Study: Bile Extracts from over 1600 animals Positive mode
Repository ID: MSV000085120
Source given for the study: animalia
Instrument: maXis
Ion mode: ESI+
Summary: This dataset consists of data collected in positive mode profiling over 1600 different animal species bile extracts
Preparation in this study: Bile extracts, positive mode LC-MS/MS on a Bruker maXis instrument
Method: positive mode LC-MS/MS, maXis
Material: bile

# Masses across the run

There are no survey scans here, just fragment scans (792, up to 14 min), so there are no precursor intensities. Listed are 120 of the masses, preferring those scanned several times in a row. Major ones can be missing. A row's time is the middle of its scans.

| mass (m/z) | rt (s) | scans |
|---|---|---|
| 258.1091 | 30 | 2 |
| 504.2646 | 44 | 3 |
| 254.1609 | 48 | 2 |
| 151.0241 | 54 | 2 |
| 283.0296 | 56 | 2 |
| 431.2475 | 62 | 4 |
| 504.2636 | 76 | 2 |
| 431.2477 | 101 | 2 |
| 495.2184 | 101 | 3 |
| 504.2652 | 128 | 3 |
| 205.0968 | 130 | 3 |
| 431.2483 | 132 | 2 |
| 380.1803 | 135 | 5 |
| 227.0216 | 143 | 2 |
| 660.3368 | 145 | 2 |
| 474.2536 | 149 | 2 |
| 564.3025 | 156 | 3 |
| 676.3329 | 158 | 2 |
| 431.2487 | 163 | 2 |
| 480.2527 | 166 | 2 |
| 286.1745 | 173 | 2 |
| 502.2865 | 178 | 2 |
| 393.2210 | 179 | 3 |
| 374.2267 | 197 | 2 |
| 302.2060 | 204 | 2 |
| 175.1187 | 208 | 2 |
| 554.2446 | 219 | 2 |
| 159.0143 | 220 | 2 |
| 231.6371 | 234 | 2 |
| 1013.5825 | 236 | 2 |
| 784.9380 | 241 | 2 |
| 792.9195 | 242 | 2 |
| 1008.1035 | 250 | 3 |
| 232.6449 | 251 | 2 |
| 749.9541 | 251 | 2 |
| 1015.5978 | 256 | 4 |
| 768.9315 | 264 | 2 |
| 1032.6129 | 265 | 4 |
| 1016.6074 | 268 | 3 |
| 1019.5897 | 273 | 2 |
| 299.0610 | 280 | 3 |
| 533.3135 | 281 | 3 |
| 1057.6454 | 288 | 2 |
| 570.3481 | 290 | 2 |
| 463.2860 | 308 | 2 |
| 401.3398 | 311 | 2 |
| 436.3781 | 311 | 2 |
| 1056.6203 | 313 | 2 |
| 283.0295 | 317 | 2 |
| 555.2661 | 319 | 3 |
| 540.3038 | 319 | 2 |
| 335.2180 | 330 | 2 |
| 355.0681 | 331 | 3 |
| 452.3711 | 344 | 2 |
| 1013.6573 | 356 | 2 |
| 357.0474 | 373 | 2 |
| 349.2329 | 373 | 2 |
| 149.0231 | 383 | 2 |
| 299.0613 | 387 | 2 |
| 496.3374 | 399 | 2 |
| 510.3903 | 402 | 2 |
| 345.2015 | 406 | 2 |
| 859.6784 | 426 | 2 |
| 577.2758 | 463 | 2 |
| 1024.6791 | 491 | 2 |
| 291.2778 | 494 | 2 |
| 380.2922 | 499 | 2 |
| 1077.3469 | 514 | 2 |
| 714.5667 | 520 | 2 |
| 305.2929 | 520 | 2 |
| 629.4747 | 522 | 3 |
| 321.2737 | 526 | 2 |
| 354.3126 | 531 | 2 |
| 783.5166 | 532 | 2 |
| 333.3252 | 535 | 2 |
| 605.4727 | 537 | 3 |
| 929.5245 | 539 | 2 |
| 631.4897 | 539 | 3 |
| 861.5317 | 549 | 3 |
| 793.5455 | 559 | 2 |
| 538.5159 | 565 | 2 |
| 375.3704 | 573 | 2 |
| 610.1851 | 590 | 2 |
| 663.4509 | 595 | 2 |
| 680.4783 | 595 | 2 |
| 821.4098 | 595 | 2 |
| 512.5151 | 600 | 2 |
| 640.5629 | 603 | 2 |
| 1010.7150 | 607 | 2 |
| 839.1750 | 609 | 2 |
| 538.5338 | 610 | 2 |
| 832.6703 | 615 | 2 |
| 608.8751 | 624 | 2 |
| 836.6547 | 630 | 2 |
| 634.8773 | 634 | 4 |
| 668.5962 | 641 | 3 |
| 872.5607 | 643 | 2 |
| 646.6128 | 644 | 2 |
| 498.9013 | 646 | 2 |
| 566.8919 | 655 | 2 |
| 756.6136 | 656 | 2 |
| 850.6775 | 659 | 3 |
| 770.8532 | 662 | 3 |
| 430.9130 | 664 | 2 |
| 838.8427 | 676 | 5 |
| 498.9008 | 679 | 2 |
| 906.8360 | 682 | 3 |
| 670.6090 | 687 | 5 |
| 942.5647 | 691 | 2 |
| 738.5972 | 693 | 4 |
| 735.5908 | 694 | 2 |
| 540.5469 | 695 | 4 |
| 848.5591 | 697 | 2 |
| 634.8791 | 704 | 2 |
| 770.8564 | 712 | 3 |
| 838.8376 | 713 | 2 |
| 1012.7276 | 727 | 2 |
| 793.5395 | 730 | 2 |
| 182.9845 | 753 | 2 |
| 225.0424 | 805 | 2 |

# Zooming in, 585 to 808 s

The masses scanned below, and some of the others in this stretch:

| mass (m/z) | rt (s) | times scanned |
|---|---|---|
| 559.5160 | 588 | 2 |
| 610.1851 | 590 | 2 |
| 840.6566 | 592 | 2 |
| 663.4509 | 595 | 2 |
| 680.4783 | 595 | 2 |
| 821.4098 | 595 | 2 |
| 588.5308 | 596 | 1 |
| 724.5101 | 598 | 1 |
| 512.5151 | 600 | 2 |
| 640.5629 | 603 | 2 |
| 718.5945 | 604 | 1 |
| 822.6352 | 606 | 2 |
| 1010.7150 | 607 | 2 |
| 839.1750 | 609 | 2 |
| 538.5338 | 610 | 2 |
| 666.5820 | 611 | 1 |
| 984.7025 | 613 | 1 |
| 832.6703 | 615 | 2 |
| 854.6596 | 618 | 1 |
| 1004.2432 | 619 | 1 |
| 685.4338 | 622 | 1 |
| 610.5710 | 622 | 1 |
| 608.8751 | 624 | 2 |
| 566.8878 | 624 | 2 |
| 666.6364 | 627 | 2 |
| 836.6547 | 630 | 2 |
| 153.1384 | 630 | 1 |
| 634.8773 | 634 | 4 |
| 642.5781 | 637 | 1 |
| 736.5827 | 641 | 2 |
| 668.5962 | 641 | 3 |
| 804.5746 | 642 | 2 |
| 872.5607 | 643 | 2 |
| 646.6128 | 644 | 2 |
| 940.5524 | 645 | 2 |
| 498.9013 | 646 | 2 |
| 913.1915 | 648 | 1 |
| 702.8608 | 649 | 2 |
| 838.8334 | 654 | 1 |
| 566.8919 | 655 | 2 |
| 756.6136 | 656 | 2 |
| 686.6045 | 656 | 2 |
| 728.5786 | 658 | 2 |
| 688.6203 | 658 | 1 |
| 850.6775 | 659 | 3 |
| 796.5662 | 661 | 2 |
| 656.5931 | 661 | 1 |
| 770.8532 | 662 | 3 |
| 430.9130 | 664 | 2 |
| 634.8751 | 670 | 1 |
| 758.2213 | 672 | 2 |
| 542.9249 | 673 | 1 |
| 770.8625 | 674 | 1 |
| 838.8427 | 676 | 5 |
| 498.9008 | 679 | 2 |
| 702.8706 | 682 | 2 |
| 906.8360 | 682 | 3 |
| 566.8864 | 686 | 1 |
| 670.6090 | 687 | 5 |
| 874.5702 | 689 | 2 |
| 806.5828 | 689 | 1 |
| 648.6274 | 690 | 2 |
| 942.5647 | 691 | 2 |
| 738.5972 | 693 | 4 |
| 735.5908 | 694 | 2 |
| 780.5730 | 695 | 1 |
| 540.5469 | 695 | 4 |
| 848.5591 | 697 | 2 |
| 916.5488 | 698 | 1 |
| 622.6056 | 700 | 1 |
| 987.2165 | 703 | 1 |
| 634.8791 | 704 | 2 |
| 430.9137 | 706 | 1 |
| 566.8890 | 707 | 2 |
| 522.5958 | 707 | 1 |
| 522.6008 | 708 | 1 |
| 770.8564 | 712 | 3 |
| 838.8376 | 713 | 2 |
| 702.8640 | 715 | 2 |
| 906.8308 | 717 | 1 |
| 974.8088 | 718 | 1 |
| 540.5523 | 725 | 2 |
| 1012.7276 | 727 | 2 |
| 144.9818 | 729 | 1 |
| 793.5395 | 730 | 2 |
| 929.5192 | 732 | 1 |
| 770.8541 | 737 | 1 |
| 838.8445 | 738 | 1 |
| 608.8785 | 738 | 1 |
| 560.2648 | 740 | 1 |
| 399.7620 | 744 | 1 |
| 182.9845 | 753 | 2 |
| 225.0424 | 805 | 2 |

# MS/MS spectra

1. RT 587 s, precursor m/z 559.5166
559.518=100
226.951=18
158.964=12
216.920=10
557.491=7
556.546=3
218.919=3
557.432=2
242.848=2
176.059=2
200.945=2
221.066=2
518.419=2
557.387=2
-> Likely inorganic or metal-containing ion. (p = 0.80)

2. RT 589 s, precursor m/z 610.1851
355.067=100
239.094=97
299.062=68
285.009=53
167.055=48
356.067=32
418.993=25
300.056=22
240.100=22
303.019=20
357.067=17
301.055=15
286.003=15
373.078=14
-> Likely siloxane background ion. (p = 0.95)

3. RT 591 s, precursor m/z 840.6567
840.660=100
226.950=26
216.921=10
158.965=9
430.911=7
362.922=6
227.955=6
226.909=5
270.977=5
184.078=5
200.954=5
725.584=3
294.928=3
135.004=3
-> Tentative composition C48H90NO10+. A better scan would help confirm this.

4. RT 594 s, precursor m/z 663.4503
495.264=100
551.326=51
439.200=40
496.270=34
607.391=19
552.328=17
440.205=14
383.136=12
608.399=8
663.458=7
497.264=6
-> Peaks explained: 551.326 C34H48O4P+, 495.264 C30H40O4P+. [M+H]+, C42H63O4P, CC(C)(C)c1ccc(OP(=O)(Oc2ccc(C(C)(C)C)cc2C(C)(C)C)Oc2ccc(C(C)(C)C)cc2C(C)(C)C)c(C(C)(C)C)c1, Tris(2,4-di-tert-butylphenyl)phosphate [level 2]

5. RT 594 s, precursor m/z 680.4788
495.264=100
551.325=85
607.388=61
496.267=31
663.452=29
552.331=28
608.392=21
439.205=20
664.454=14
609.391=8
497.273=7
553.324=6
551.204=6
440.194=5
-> Elutes with scan 4, and the two masses fit one molecule, C42H63O4P, as [M+H]+ there and [M+NH4]+ here. Assigned ions: 607.388 C38H56O4P+, 551.325 C34H48O4P+, 495.264 C30H40O4P+. Likely Tris(2,4-di-tert-butylphenyl)phosphate, CC(C)(C)c1ccc(OP(=O)(Oc2ccc(C(C)(C)C)cc2C(C)(C)C)Oc2ccc(C(C)(C)C)cc2C(C)(C)C)c(C(C)(C)C)c1 (C42H63O4P, [M+NH4]+). (p = 0.79).
Ranked candidates for C42H63O4P [M+NH4]+:
  0.79 Tris(2,4-di-tert-butylphenyl)phosphate, CC(C)(C)c1ccc(OP(=O)(Oc2ccc(C(C)(C)C)cc2C(C)(C)C)Oc2ccc(C(C)(C)C)cc2C(C)(C)C)c(C(C)(C)C)c1
  0.21 none of these

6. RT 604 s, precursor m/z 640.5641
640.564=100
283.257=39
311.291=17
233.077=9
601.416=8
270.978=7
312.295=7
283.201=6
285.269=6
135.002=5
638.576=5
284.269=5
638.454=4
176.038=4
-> Tentative composition C40H75NNaO3+. Another ion of the same compound would help confirm this.

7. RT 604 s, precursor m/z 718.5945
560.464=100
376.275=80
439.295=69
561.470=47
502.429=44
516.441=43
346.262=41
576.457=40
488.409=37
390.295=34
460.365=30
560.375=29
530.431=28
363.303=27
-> Tentative composition C44H80NO6+. (p = 0.56)

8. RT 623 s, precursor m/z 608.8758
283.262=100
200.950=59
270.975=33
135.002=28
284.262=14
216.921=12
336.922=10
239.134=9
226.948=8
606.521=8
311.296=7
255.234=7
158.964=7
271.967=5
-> Likely inorganic or metal-containing ion. A better scan would help confirm this. (p = 0.78)

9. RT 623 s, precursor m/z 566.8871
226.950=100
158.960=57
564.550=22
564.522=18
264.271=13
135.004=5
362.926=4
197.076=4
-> Likely salt cluster ion. (p = 0.86)

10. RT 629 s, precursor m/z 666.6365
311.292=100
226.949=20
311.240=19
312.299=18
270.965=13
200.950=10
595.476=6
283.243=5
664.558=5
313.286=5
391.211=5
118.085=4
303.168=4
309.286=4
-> Tentative composition C42H84NO4+. A better scan would help confirm this. (p = 0.73)

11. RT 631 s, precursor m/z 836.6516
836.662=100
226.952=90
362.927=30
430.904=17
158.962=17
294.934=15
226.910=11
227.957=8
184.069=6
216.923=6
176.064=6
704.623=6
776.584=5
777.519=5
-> Tentative composition C49H91NO7P+. A better scan would help confirm this. Much of the strong signal is not assigned to this ion.

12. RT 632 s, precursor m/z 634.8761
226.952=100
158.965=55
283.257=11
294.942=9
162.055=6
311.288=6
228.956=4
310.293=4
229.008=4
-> Likely salt cluster ion. (p = 0.80)

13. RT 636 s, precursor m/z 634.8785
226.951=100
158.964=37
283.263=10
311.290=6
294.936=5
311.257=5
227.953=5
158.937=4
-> Likely salt cluster ion. (p = 0.80)

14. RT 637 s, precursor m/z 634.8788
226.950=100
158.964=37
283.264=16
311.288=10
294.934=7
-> Likely salt cluster ion. (p = 0.80)

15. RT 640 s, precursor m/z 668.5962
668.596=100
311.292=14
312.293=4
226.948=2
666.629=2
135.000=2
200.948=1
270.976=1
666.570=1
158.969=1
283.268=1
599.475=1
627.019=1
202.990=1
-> Tentative composition C44H78NO3+. A better scan would help confirm this. (p = 0.71)

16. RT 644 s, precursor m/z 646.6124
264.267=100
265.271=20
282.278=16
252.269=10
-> Assigned ions: 282.278 C18H36NO+, 264.267 C18H34N+. ceramide; Cer 18:1;O2/24:2; C42H79NO3; [M+H]+. Double-bond positions are not determined.

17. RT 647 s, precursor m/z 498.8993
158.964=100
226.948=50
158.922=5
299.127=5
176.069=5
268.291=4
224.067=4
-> Likely salt cluster ion. (p = 0.80)

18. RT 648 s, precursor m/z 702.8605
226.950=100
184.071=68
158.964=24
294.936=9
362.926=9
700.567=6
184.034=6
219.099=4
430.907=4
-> Likely salt cluster ion. A better scan would help confirm this. (p = 0.73)

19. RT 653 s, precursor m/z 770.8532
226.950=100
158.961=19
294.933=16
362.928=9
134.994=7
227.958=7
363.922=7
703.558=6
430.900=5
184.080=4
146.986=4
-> Likely salt cluster ion. (p = 0.90)

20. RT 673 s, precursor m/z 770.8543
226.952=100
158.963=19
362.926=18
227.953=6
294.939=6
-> Likely salt cluster ion. A better scan would help confirm this. (p = 0.88)

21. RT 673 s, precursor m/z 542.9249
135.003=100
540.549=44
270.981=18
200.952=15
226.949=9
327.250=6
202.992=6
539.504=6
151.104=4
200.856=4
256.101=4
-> Likely inorganic or metal-containing ion. A better scan would help confirm this. (p = 0.75)

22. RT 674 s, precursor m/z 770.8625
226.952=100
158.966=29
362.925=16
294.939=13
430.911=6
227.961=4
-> Reads as salt cluster ion (C11H7O18F6Na10+). (p = 0.90)

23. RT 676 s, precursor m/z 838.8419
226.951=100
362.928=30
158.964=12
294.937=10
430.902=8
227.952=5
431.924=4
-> Likely salt cluster ion. (p = 0.89)

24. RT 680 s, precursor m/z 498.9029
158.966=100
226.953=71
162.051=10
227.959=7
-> Likely salt cluster ion. (p = 0.80)

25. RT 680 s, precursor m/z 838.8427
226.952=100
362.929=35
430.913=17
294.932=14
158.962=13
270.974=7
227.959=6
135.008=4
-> Likely salt cluster ion. (p = 0.89)

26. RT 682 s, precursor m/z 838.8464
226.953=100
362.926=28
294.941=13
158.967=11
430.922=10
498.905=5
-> Reads as salt cluster ion (C12H8O20F6Na11+). (p = 0.89)

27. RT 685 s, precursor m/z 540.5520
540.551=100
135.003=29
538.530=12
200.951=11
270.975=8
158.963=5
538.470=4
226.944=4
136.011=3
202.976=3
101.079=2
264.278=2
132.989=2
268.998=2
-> Likely inorganic or metal-containing ion. (p = 0.80)

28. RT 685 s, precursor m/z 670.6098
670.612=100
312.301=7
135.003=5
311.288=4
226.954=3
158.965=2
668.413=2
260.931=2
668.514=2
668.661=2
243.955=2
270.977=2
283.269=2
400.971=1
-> Tentative composition C44H80NO3+. A better scan would help confirm this.

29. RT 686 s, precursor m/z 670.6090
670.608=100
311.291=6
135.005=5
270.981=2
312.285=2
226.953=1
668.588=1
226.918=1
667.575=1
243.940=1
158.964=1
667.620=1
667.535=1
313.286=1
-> Tentative composition C44H80NO3+. A better scan would help confirm this.

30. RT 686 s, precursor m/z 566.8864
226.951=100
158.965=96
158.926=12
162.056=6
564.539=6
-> Likely salt cluster ion. (p = 0.86)

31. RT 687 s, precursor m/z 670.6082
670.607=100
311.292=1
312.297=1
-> Tentative composition C44H80NO3+. A better scan would help confirm this. (p = 0.76)

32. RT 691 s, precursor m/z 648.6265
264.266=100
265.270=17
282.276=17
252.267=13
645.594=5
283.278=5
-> Peaks explained: 282.276 C18H36NO+, 264.266 C18H34N+, 252.267 C17H34N+. Level 3: Cer 18:1;O2/24:1 | C42H81NO3 | [M+H]+.

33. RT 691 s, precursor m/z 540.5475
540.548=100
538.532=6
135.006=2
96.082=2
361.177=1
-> Likely inorganic or metal-containing ion. A better scan would help confirm this. (p = 0.78)

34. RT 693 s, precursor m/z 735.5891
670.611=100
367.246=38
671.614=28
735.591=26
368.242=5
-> Tentative composition C46H80NaO5+. A better scan would help confirm this. Much of the strong signal is not assigned to this ion.

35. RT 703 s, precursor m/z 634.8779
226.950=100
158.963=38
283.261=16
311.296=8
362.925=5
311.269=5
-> Likely salt cluster ion. (p = 0.80)

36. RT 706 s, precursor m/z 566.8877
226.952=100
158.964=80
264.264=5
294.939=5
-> Likely salt cluster ion. (p = 0.80)

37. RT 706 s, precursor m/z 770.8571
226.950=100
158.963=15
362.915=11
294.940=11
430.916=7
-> Reads as salt cluster ion (C11H7O18F6Na10+). (p = 0.90)

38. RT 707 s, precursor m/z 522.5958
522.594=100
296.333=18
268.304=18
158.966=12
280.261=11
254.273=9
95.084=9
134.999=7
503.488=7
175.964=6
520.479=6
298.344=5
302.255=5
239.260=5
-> Fragments: 298.344 C20H44N+, 296.333 C20H42N+. Tentative composition C36H76N+.

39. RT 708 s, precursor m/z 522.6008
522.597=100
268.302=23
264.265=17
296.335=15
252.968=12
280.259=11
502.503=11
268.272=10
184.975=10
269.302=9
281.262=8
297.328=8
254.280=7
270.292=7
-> Tentative composition C36H76N+. A better scan would help confirm this.

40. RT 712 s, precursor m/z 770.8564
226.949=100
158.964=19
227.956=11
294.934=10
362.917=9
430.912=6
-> Likely salt cluster ion. (p = 0.90)

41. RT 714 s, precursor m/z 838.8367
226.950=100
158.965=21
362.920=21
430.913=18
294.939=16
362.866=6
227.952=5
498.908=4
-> Likely salt cluster ion. (p = 0.89)

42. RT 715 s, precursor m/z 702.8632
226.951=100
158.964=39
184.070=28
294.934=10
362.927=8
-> Likely salt cluster ion. A better scan would help confirm this. (p = 0.70)

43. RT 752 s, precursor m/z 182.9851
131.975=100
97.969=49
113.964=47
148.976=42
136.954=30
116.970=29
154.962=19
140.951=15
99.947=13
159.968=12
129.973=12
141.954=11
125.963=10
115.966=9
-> Likely inorganic or metal-containing ion. (p = 0.80)

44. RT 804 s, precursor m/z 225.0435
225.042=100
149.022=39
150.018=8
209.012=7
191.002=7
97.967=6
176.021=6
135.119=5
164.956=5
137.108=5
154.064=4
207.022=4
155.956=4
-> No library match. Formula candidates: C8H9N4O2S+ 0.20.

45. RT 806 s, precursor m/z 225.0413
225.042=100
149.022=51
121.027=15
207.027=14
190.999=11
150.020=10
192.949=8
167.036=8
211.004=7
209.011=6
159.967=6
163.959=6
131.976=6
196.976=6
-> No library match. Formula candidates: C10H10ClN2O2+ 0.76. The first would be C10H9ClN2O2 as [M+H]+.

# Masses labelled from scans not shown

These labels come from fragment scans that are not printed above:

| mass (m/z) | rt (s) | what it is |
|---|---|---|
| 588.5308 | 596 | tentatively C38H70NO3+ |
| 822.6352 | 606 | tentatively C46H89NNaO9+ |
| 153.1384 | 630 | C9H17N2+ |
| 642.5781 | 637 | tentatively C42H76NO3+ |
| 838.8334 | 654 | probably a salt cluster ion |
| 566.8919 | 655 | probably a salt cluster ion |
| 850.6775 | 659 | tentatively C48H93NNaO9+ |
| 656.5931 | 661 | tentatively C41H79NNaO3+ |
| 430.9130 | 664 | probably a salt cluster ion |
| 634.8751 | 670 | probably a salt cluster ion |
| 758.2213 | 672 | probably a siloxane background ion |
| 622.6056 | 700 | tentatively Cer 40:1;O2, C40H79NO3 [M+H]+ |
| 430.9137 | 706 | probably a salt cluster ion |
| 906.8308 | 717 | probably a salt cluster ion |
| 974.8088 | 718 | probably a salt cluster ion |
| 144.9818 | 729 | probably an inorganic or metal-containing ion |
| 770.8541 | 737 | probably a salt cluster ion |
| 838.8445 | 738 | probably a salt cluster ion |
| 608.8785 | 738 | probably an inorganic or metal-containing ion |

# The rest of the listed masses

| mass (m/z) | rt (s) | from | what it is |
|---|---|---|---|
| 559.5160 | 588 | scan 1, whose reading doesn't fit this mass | unassigned |
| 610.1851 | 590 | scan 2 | probably a siloxane background ion |
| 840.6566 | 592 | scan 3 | tentatively C48H90NO10+ |
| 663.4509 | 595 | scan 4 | putatively Tris(2,4-di-tert-butylphenyl)phosphate, C42H63O4P [M+H]+, usually a lab contaminant |
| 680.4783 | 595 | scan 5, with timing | probably [M+NH4]+ of the molecule that gives 663.4509 (putatively Tris(2,4-di-tert-butylphenyl)phosphate), usually a lab contaminant |
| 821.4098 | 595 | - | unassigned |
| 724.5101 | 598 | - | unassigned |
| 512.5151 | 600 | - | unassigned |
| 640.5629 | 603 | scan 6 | tentatively C40H75NNaO3+ |
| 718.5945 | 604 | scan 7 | tentatively C44H80NO6+ |
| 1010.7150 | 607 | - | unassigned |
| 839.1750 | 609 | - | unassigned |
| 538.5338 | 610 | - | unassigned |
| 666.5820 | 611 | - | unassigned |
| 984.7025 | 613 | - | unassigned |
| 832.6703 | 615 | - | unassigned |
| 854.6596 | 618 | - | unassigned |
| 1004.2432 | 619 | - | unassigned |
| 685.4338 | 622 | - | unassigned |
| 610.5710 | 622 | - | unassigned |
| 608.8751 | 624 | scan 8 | probably an inorganic or metal-containing ion |
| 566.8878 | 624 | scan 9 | probably a salt cluster ion |
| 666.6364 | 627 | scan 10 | tentatively C42H84NO4+ |
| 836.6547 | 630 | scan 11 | tentatively C49H91NO7P+ (the spectrum may be mixed) |
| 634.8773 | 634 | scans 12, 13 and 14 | probably a salt cluster ion |
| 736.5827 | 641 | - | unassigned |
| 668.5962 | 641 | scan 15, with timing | tentatively C44H78NO3+, though it may just be [M+Na]+ of the molecule that gives 646.6128 (Cer 18:1;O2/24:2) |
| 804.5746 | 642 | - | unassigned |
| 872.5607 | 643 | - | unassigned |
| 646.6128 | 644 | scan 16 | Cer 18:1;O2/24:2, C42H79NO3 [M+H]+ |
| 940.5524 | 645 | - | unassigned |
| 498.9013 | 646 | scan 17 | probably a salt cluster ion |
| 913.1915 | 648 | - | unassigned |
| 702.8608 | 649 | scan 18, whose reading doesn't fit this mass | unassigned |
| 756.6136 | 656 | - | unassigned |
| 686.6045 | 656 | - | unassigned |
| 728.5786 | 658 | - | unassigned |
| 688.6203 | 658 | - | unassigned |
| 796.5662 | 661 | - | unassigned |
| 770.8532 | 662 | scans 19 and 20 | probably a salt cluster ion |
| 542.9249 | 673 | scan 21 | probably an inorganic or metal-containing ion |
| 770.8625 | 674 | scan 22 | probably a salt cluster ion |
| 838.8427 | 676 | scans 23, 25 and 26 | probably a salt cluster ion |
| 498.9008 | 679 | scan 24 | probably a salt cluster ion |
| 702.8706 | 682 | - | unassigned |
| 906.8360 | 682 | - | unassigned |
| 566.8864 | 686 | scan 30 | probably a salt cluster ion |
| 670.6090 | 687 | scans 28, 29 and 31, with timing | tentatively C44H80NO3+, though it may just be [M+Na]+ of the molecule that gives 648.6274 (Cer 18:1;O2/24:1) |
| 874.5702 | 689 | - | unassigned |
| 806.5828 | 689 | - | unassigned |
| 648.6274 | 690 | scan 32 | Cer 18:1;O2/24:1, C42H81NO3 [M+H]+ |
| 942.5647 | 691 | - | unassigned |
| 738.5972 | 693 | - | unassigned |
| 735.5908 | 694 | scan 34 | tentatively C46H80NaO5+ (the spectrum may be mixed) |
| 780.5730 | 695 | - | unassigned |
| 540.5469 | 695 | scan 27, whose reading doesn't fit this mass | unassigned |
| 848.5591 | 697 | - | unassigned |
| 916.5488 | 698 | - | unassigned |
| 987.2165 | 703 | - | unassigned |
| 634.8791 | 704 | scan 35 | probably a salt cluster ion |
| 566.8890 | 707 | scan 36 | probably a salt cluster ion |
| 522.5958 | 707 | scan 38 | tentatively C36H76N+ |
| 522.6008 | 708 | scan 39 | tentatively C36H76N+ |
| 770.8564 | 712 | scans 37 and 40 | probably a salt cluster ion |
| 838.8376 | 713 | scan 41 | probably a salt cluster ion |
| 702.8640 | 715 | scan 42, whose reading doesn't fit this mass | unassigned |
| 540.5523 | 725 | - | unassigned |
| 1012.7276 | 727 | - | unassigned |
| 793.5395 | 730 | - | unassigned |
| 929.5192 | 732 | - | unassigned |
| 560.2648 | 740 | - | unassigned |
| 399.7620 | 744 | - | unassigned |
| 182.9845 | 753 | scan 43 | probably an inorganic or metal-containing ion |
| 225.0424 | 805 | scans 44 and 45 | unassigned |

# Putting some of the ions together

- At 595 s, 2 masses probably come from one molecule, putatively Tris(2,4-di-tert-butylphenyl)phosphate (C42H63O4P), usually a lab contaminant: 663.4509 [M+H]+ and 680.4783 [M+NH4]+.